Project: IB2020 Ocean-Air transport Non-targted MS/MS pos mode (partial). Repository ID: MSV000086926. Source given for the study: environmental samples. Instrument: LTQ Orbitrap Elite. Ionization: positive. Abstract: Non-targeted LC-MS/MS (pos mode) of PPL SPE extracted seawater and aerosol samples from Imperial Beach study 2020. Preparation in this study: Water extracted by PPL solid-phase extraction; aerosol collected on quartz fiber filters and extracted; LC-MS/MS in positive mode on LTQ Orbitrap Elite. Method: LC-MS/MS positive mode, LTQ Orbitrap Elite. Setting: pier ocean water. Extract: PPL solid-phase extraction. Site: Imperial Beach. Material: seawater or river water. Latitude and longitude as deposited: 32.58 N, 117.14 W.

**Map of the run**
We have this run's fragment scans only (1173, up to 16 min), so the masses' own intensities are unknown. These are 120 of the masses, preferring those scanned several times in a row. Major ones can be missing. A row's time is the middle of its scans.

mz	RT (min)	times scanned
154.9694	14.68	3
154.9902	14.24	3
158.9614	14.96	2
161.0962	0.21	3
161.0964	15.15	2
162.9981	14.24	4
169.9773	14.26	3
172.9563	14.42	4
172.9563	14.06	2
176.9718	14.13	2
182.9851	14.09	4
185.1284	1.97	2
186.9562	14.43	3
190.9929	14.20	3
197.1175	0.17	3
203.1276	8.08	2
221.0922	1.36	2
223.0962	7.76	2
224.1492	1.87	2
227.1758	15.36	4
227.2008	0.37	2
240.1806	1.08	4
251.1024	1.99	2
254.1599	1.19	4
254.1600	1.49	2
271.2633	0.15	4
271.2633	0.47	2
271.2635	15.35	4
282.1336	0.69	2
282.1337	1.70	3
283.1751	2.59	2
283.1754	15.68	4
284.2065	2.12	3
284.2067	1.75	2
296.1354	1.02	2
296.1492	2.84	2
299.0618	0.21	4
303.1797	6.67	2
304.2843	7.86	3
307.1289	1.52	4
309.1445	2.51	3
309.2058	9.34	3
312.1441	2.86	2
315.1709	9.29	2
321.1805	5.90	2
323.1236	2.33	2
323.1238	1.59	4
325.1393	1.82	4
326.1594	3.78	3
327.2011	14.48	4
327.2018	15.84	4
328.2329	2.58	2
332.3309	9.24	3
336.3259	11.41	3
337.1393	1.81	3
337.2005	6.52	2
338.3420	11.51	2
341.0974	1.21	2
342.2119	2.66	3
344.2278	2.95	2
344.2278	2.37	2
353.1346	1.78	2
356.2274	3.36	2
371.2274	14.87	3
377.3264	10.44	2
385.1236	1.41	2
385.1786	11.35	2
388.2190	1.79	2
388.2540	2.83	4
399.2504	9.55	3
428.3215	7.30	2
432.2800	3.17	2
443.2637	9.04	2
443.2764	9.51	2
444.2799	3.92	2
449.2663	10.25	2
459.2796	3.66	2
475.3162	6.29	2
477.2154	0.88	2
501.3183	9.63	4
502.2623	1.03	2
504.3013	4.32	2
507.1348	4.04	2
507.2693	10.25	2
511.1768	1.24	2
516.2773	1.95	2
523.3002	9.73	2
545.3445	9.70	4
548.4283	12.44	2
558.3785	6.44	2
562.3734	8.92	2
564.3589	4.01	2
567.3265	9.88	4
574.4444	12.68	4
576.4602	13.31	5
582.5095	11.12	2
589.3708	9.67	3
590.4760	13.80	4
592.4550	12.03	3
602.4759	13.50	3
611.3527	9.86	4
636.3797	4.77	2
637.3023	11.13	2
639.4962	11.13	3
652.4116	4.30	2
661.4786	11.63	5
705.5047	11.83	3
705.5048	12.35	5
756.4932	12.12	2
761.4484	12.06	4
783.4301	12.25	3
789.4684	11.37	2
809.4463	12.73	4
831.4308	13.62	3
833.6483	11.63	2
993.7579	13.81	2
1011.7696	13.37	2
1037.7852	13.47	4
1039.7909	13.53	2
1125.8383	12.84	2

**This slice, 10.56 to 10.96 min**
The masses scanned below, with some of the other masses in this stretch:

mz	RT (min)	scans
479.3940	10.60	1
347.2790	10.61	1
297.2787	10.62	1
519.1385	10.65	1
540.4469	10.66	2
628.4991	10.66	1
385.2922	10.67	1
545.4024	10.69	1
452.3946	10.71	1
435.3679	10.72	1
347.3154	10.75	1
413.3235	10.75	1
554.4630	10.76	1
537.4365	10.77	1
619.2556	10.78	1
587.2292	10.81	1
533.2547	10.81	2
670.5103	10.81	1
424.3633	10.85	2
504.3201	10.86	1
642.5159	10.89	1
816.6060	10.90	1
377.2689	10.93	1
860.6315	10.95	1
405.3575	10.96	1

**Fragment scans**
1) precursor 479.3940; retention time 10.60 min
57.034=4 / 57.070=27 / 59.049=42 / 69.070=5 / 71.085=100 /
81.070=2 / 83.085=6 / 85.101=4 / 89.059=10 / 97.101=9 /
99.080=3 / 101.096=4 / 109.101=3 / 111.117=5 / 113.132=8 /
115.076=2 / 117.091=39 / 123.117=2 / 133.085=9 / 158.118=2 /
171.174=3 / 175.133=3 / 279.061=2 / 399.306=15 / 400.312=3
Likely formula C26H54O7 ([M+H]+, ion C26H55O7+). Likely class: Organooxygen compounds.
Peak assignments:
57.070: C4H9+
59.049: C3H7O+
69.070: C5H9+
71.085: C5H11+
83.085: C6H11+
97.101: C7H13+
111.117: C8H15+
113.132: C8H17+
117.091: C6H13O2+
Possible structures for C26H54O7 [M+H]+ (probability):
CCCCCCCCOCC(C)OCC(C)OCC(C)OCC(C)OCC(C)OCC(C)O (in silico), p=10%
CCCCC(CC)COCC(C)OCC(C)OCC(C)OCC(C)OCC(C)OCC(C)O (in silico), p=7%
CCCCCCCCOC(C)COC(C)COC(C)COC(C)COC(C)COC(C)CO, p=5%
something else, p=78%

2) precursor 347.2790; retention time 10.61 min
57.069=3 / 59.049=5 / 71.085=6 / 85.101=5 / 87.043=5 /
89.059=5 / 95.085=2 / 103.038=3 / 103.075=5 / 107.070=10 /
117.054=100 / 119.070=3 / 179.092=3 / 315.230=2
Likely formula C19H38O5 ([M+H]+, ion C19H39O5+).
Peak assignments:
59.049: C3H7O+
71.085: C5H11+
85.101: C6H13+
87.043: C4H7O2+
103.075: C5H11O2+
107.070: C4H11O3+
117.054: C5H9O3+
Possible structures for C19H38O5 [M+H]+ (probability):
methyl 2-[2-(2-dodecoxyethoxy)ethoxy]acetate, CCCCCCCCCCCCOCCOCCOCC(=O)OC, p=39%
dodecyl 2-[2-(2-methoxyethoxy)ethoxy]acetate, CCCCCCCCCCCCOC(=O)COCCOCCOC, p=4%
something else, p=57%

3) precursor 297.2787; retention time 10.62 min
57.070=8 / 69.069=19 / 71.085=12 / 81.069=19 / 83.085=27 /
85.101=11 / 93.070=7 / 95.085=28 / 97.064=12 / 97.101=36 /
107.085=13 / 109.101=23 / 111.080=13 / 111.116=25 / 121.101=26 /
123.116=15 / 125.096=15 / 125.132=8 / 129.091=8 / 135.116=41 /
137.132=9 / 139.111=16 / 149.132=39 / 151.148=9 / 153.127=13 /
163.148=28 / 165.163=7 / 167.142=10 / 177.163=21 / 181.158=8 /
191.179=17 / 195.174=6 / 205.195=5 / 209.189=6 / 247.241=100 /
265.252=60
Likely formula C19H36O2 ([M+H]+, ion C19H37O2+). Likely class: Fatty Acyls.
Peak assignments:
57.070: C4H9+
69.069: C5H9+
71.085: C5H11+
81.069: C6H9+
83.085: C6H11+
85.101: C6H13+
93.070: C7H9+
95.085: C7H11+
97.064: C6H9O+
97.101: C7H13+
107.085: C8H11+
109.101: C8H13+
111.080: C7H11O+
111.116: C8H15+
121.101: C9H13+
123.116: C9H15+
125.096: C8H13O+
125.132: C9H17+
129.091: C7H13O2+
135.116: C10H15+
137.132: C10H17+
139.111: C9H15O+
149.132: C11H17+
151.148: C11H19+
153.127: C10H17O+
163.148: C12H19+
165.163: C12H21+
167.142: C11H19O+
181.158: C12H21O+
195.174: C13H23O+
209.189: C14H25O+ (loss of C5H12O)
247.241: C18H31+
265.252: C18H33O+ (loss of CH4O)

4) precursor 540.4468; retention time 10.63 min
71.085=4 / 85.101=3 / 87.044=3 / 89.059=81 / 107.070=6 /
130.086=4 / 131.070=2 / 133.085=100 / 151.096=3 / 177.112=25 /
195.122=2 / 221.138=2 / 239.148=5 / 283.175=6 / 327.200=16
Tentatively CCCCCCCCCCCCCCOCCOCCOCCOCCOCCOCCOCCO or a related isomer (C28H58O8, [M+NH4]+). Likely class: Organooxygen compounds.
Peak assignments:
71.085: C5H11+
107.070: C4H11O3+
239.148: C10H23O6+
283.175: C12H27O7+
327.200: C14H31O8+

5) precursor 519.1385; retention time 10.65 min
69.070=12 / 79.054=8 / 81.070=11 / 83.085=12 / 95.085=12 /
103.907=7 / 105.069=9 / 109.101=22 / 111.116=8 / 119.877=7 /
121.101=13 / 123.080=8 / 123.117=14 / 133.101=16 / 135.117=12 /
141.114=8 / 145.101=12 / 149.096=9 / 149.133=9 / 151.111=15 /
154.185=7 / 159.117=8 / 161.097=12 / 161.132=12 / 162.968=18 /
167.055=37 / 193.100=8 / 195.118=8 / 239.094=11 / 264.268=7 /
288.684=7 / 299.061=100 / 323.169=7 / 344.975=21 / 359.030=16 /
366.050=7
Likely siloxane background ion. This scan alone may not settle the call.

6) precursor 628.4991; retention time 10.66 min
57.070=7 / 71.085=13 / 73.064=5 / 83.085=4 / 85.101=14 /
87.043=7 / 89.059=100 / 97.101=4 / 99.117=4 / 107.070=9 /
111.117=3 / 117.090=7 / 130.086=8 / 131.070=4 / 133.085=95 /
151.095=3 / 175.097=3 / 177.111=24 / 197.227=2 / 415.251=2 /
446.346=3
Composition C32H70NO10+; not identified further. Likely class: Organooxygen compounds.
Peak assignments:
57.070: C4H9+
71.085: C5H11+
73.064: C4H9O+
85.101: C6H13+
87.043: C4H7O2+
89.059: C4H9O2+
107.070: C4H11O3+
117.090: C6H13O2+
131.070: C6H11O3+
133.085: C6H13O3+
177.111: C8H17O4+

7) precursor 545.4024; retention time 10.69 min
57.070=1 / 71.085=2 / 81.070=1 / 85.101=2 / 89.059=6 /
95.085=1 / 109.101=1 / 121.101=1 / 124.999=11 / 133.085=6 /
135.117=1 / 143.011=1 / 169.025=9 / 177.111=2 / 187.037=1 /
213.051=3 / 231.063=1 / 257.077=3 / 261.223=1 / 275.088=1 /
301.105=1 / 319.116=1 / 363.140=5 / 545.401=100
Appears at about the same time as scan 4, and together they fit one molecule, C28H58O8, as [M+NH4]+ there and [M+Na]+ here. The ion is then C28H58NaO8+.
Peak assignments:
57.070: C4H9+
71.085: C5H11+
81.070: C6H9+
85.101: C6H13+
95.085: C7H11+
109.101: C8H13+
121.101: C9H13+
135.117: C10H15+
545.401: precursor

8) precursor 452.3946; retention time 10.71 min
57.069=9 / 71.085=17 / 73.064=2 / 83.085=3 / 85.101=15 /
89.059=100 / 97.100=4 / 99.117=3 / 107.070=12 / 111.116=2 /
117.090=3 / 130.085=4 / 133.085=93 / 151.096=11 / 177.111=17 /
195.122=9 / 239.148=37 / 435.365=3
[M+NH4]+ of C24H50O6; probably CCCCCCCCCCCCCCOCCOCCOCCOCCOCCO or a near isomer. Likely class: Organooxygen compounds.
Peak assignments:
57.069: C4H9+
71.085: C5H11+
85.101: C6H13+
97.100: C7H13+
107.070: C4H11O3+
151.096: C6H15O4+
195.122: C8H19O5+
239.148: C10H23O6+

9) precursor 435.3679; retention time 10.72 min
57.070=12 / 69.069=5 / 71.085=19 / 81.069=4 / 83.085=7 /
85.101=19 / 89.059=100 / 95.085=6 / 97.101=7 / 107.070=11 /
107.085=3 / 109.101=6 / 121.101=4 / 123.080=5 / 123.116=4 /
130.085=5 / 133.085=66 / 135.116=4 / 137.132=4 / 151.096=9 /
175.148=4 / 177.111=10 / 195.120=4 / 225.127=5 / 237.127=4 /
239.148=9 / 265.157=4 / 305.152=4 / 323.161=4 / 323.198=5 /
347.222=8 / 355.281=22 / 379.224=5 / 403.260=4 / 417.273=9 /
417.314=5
Elutes with scan 8, and together they fit one molecule, C24H50O6, as [M+NH4]+ there and [M+H]+ here. Tentatively CCCCCCCCCCCCCCOCCOCCOCCOCCOCCO or a related isomer (C24H50O6, [M+H]+). Likely class: Organooxygen compounds.
Peak assignments:
57.070: C4H9+
69.069: C5H9+
71.085: C5H11+
83.085: C6H11+
85.101: C6H13+
95.085: C7H11+
97.101: C7H13+
107.070: C4H11O3+
109.101: C8H13+
121.101: C9H13+
123.080: C8H11O+
151.096: C6H15O4+
239.148: C10H23O6+

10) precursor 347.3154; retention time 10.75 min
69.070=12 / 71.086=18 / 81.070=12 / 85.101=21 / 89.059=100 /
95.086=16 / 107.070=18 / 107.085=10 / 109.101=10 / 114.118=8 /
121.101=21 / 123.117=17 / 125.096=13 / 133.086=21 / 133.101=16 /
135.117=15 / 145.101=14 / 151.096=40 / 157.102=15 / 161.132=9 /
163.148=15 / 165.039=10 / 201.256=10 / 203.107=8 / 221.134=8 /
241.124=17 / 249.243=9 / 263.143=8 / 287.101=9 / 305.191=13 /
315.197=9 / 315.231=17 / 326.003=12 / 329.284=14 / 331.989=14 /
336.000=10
Likely formula C20H42O4 ([M+H]+, ion C20H43O4+).
Peak assignments:
69.070: C5H9+
71.086: C5H11+
81.070: C6H9+
85.101: C6H13+
95.086: C7H11+
107.070: C4H11O3+
107.085: C8H11+
109.101: C8H13+
121.101: C9H13+
123.117: C9H15+
125.096: C8H13O+
133.101: C10H13+
135.117: C10H15+
151.096: C6H15O4+
161.132: C12H17+
163.148: C12H19+
Possible structures for C20H42O4 [M+H]+ (probability):
2-[2-(2-tetradecoxyethoxy)ethoxy]ethanol, CCCCCCCCCCCCCCOCCOCCOCCO, p=38%
2-[2-(2-tetradecan-5-yloxyethoxy)ethoxy]ethanol, CCCCCCCCCC(CCCC)OCCOCCOCCO, p=9%
2-[2-(2-tetradecan-7-yloxyethoxy)ethoxy]ethanol, CCCCCCCC(CCCCCC)OCCOCCOCCO, p=4%
1-[2-[2-(2-hexoxyethoxy)ethoxy]ethoxy]octane, CCCCCCCCOCCOCCOCCOCCCCCC, p=3%
something else, p=46%

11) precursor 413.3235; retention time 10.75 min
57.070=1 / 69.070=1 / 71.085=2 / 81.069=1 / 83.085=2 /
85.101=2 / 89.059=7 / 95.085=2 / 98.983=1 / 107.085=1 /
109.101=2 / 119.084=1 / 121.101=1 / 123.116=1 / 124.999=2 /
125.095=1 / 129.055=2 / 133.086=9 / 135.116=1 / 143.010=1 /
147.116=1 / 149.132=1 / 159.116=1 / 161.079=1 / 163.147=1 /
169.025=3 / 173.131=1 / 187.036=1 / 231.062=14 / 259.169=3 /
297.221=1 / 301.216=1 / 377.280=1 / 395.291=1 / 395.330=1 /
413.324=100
Likely formula C22H46O5 ([M+Na]+, ion C22H46NaO5+). This ion alone may not settle the call.
Peak assignments:
57.070: C4H9+
69.070: C5H9+
71.085: C5H11+
81.069: C6H9+
83.085: C6H11+
85.101: C6H13+
95.085: C7H11+
107.085: C8H11+
109.101: C8H13+
119.084: C9H11+
121.101: C9H13+
123.116: C9H15+
125.095: C8H13O+
129.055: C6H9O3+
135.116: C10H15+
147.116: C11H15+
149.132: C11H17+
159.116: C12H15+
163.147: C12H19+
173.131: C13H17+
413.324: precursor

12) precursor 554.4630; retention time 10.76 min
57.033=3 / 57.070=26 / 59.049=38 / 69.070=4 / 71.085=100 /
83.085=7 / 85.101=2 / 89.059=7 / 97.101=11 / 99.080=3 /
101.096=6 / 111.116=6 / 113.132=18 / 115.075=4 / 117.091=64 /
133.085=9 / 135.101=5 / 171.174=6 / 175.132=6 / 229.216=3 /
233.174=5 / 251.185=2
Likely formula C29H60O8 ([M+NH4]+, ion C29H64NO8+). Likely class: Organooxygen compounds.
Peak assignments:
57.070: C4H9+
59.049: C3H7O+
69.070: C5H9+
71.085: C5H11+
83.085: C6H11+
97.101: C7H13+
101.096: C6H13O+
111.116: C8H15+
113.132: C8H17+
117.091: C6H13O2+
135.101: C6H15O3+
171.174: C11H23O+
175.132: C9H19O3+
233.174: C12H25O4+
Possible structures for C29H60O8 [M+NH4]+ (probability):
CCCCCCCCOCC(C)OCC(C)OCC(C)OCC(C)OCC(C)OCC(C)OCC(C)O (in silico), p=14%
CCCCC(CC)COCC(C)OCC(C)OCC(C)OCC(C)OCC(C)OCC(C)OCC(C)O (in silico), p=6%
something else, p=80%

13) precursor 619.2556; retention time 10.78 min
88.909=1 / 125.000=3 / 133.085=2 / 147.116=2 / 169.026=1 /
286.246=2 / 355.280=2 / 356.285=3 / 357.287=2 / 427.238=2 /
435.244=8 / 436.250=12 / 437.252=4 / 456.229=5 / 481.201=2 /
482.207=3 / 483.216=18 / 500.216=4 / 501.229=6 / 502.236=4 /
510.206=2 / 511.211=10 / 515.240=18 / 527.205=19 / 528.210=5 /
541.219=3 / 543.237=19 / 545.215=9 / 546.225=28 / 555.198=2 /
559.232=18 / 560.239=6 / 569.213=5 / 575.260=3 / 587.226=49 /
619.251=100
Likely formula C36H34N4O6 ([M+H]+, ion C36H35N4O6+). Likely class: Tetrapyrroles and derivatives.
Peak assignments:
436.250: C30H32N2O+•
456.229: C33H30NO+
483.216: C32H27N4O+
500.216: C29H30N3O5+
501.229: C34H31NO3+•
502.236: C34H32NO3+
510.206: C35H28NO3+
511.211: C33H27N4O2+
527.205: C33H27N4O3+ (loss of C3H8O3)
543.237: C34H31N4O3+ (loss of C2H4O3)
545.215: C33H29N4O4+ (loss of C3H6O2)
546.225: C35H32NO5+ (loss of CH3N3O)
559.232: C34H31N4O4+ (loss of C2H4O2)
587.226: C35H31N4O5+ (loss of CH4O)
619.251: precursor

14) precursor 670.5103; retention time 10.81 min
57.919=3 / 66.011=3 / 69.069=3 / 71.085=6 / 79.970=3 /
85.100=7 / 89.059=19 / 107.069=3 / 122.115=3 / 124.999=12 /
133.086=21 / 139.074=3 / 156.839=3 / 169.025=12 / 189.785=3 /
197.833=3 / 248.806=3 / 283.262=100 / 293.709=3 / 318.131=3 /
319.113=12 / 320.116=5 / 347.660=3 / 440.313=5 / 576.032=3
Tentatively CCCCCCCCCCCCCCCC(=O)OCCOCCOCCOCCOCCOCCOCCOCCOCCO or a related isomer (C34H68O11, [M+NH4]+). Likely class: Fatty Acyls. This scan alone may not settle the call.
Peak assignments:
71.085: C5H11+
85.100: C6H13+
89.059: C4H9O2+
133.086: C6H13O3+
283.262: C18H35O2+

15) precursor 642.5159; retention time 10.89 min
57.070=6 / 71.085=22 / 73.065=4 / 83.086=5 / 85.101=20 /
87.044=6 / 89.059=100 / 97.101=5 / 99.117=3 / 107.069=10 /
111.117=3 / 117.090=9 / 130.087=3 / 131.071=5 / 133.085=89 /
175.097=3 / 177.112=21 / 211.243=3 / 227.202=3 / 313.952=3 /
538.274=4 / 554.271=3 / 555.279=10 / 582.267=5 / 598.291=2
Tentatively CCCCCCCCCCCCCCCOCCOCCOCCOCCOCCOCCOCCOCCOCCO or a related isomer (C33H68O10, [M+NH4]+). Likely class: Organooxygen compounds.
Peak assignments:
57.070: C4H9+
71.085: C5H11+
83.086: C6H11+
85.101: C6H13+
87.044: C4H7O2+
89.059: C4H9O2+
97.101: C7H13+
107.069: C4H11O3+
117.090: C6H13O2+
131.071: C6H11O3+
133.085: C6H13O3+
177.112: C8H17O4+

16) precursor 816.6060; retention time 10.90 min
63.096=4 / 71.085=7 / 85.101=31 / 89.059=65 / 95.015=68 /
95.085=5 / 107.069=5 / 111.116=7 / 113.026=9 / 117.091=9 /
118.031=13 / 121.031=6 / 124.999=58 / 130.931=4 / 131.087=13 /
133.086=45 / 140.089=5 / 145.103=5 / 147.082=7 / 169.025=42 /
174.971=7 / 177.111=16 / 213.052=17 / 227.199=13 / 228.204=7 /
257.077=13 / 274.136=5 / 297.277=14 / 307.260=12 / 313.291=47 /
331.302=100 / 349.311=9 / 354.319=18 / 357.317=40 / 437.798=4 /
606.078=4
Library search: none. No confident formula. Small ions: 133.086 C6H13O3+, 117.091 C6H13O2+, 111.116 C8H15+, 107.069 C4H11O3+, 89.059 C4H9O2+, 85.101 C6H13+, 71.085 C5H11+. Commonly read as 133.086 (polyethylene glycol unit), 89.059 (polyethylene glycol unit), though other structures fit.

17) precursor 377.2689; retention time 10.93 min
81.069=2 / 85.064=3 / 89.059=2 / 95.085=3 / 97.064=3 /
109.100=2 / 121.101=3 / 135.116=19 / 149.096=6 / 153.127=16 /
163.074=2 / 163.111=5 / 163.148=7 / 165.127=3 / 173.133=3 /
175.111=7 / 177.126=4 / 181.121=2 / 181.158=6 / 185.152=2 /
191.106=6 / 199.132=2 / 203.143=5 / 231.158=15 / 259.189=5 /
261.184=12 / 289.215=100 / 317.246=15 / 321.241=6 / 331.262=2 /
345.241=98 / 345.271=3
Composition C23H37O4+; not identified further.
Peak assignments:
135.116: C10H15+
149.096: C10H13O+
153.127: C10H17O+
163.111: C11H15O+
163.148: C12H19+
175.111: C12H15O+
177.126: C12H17O+
181.158: C12H21O+
191.106: C12H15O2+
203.143: C14H19O+
231.158: C12H23O4+
259.189: C14H27O4+
261.184: C17H25O2+
289.215: C19H29O2+ (loss of C4H8O2)
317.246: C21H33O2+ (loss of C2H4O2)
321.241: C20H33O3+ (loss of C3H4O)
345.241: C22H33O3+ (loss of CH4O)

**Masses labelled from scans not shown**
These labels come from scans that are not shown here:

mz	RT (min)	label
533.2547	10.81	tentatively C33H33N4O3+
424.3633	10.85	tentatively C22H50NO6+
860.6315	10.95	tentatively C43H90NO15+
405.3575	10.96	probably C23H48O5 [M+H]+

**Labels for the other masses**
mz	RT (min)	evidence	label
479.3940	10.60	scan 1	probably C26H54O7 [M+H]+
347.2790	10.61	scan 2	probably C19H38O5 [M+H]+
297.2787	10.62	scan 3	probably C19H36O2 [M+H]+
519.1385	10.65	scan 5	probably a siloxane background ion
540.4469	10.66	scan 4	tentatively CCCCCCCCCCCCCCOCCOCCOCCOCCOCCOCCOCCO or an isomer, C28H58O8 [M+NH4]+, usually a lab contaminant
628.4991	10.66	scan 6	C32H70NO10+
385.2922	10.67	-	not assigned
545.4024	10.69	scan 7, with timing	probably [M+Na]+ of the molecule that gives 540.4469 (tentatively CCCCCCCCCCCCCCOCCOCCOCCOCCOCCOCCOCCO or an isomer), usually a lab contaminant
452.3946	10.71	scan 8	likely CCCCCCCCCCCCCCOCCOCCOCCOCCOCCO or an isomer, C24H50O6 [M+NH4]+, usually a lab contaminant
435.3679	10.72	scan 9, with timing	probably [M+H]+ of the molecule that gives 452.3946 (likely CCCCCCCCCCCCCCOCCOCCOCCOCCOCCO or an isomer), usually a lab contaminant
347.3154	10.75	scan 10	probably C20H42O4 [M+H]+
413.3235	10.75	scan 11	probably C22H46O5 [M+Na]+
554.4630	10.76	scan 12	probably C29H60O8 [M+NH4]+
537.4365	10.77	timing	probably [M+H]+ of the molecule that gives 554.4630 (C29H60O8)
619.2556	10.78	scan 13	probably C36H34N4O6 [M+H]+
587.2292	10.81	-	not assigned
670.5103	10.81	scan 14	tentatively CCCCCCCCCCCCCCCC(=O)OCCOCCOCCOCCOCCOCCOCCOCCOCCO or an isomer, C34H68O11 [M+NH4]+, usually a lab contaminant
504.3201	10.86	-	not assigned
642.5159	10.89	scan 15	tentatively CCCCCCCCCCCCCCCOCCOCCOCCOCCOCCOCCOCCOCCOCCO or an isomer, C33H68O10 [M+NH4]+, usually a lab contaminant
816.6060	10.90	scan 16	not assigned
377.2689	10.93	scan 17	C23H37O4+

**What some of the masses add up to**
- At 10.66 min, 2 masses probably come from one molecule, tentatively CCCCCCCCCCCCCCOCCOCCOCCOCCOCCOCCOCCO or an isomer (C28H58O8), usually a lab contaminant: 540.4469 [M+NH4]+ and 545.4024 [M+Na]+.
- At 10.71 min, 2 masses probably come from one molecule, likely CCCCCCCCCCCCCCOCCOCCOCCOCCOCCO or an isomer (C24H50O6), usually a lab contaminant: 452.3946 [M+NH4]+ and 435.3679 [M+H]+.
- At 10.76 min, 2 masses probably come from one molecule, C29H60O8: 554.4630 [M+NH4]+ and 537.4365 [M+H]+.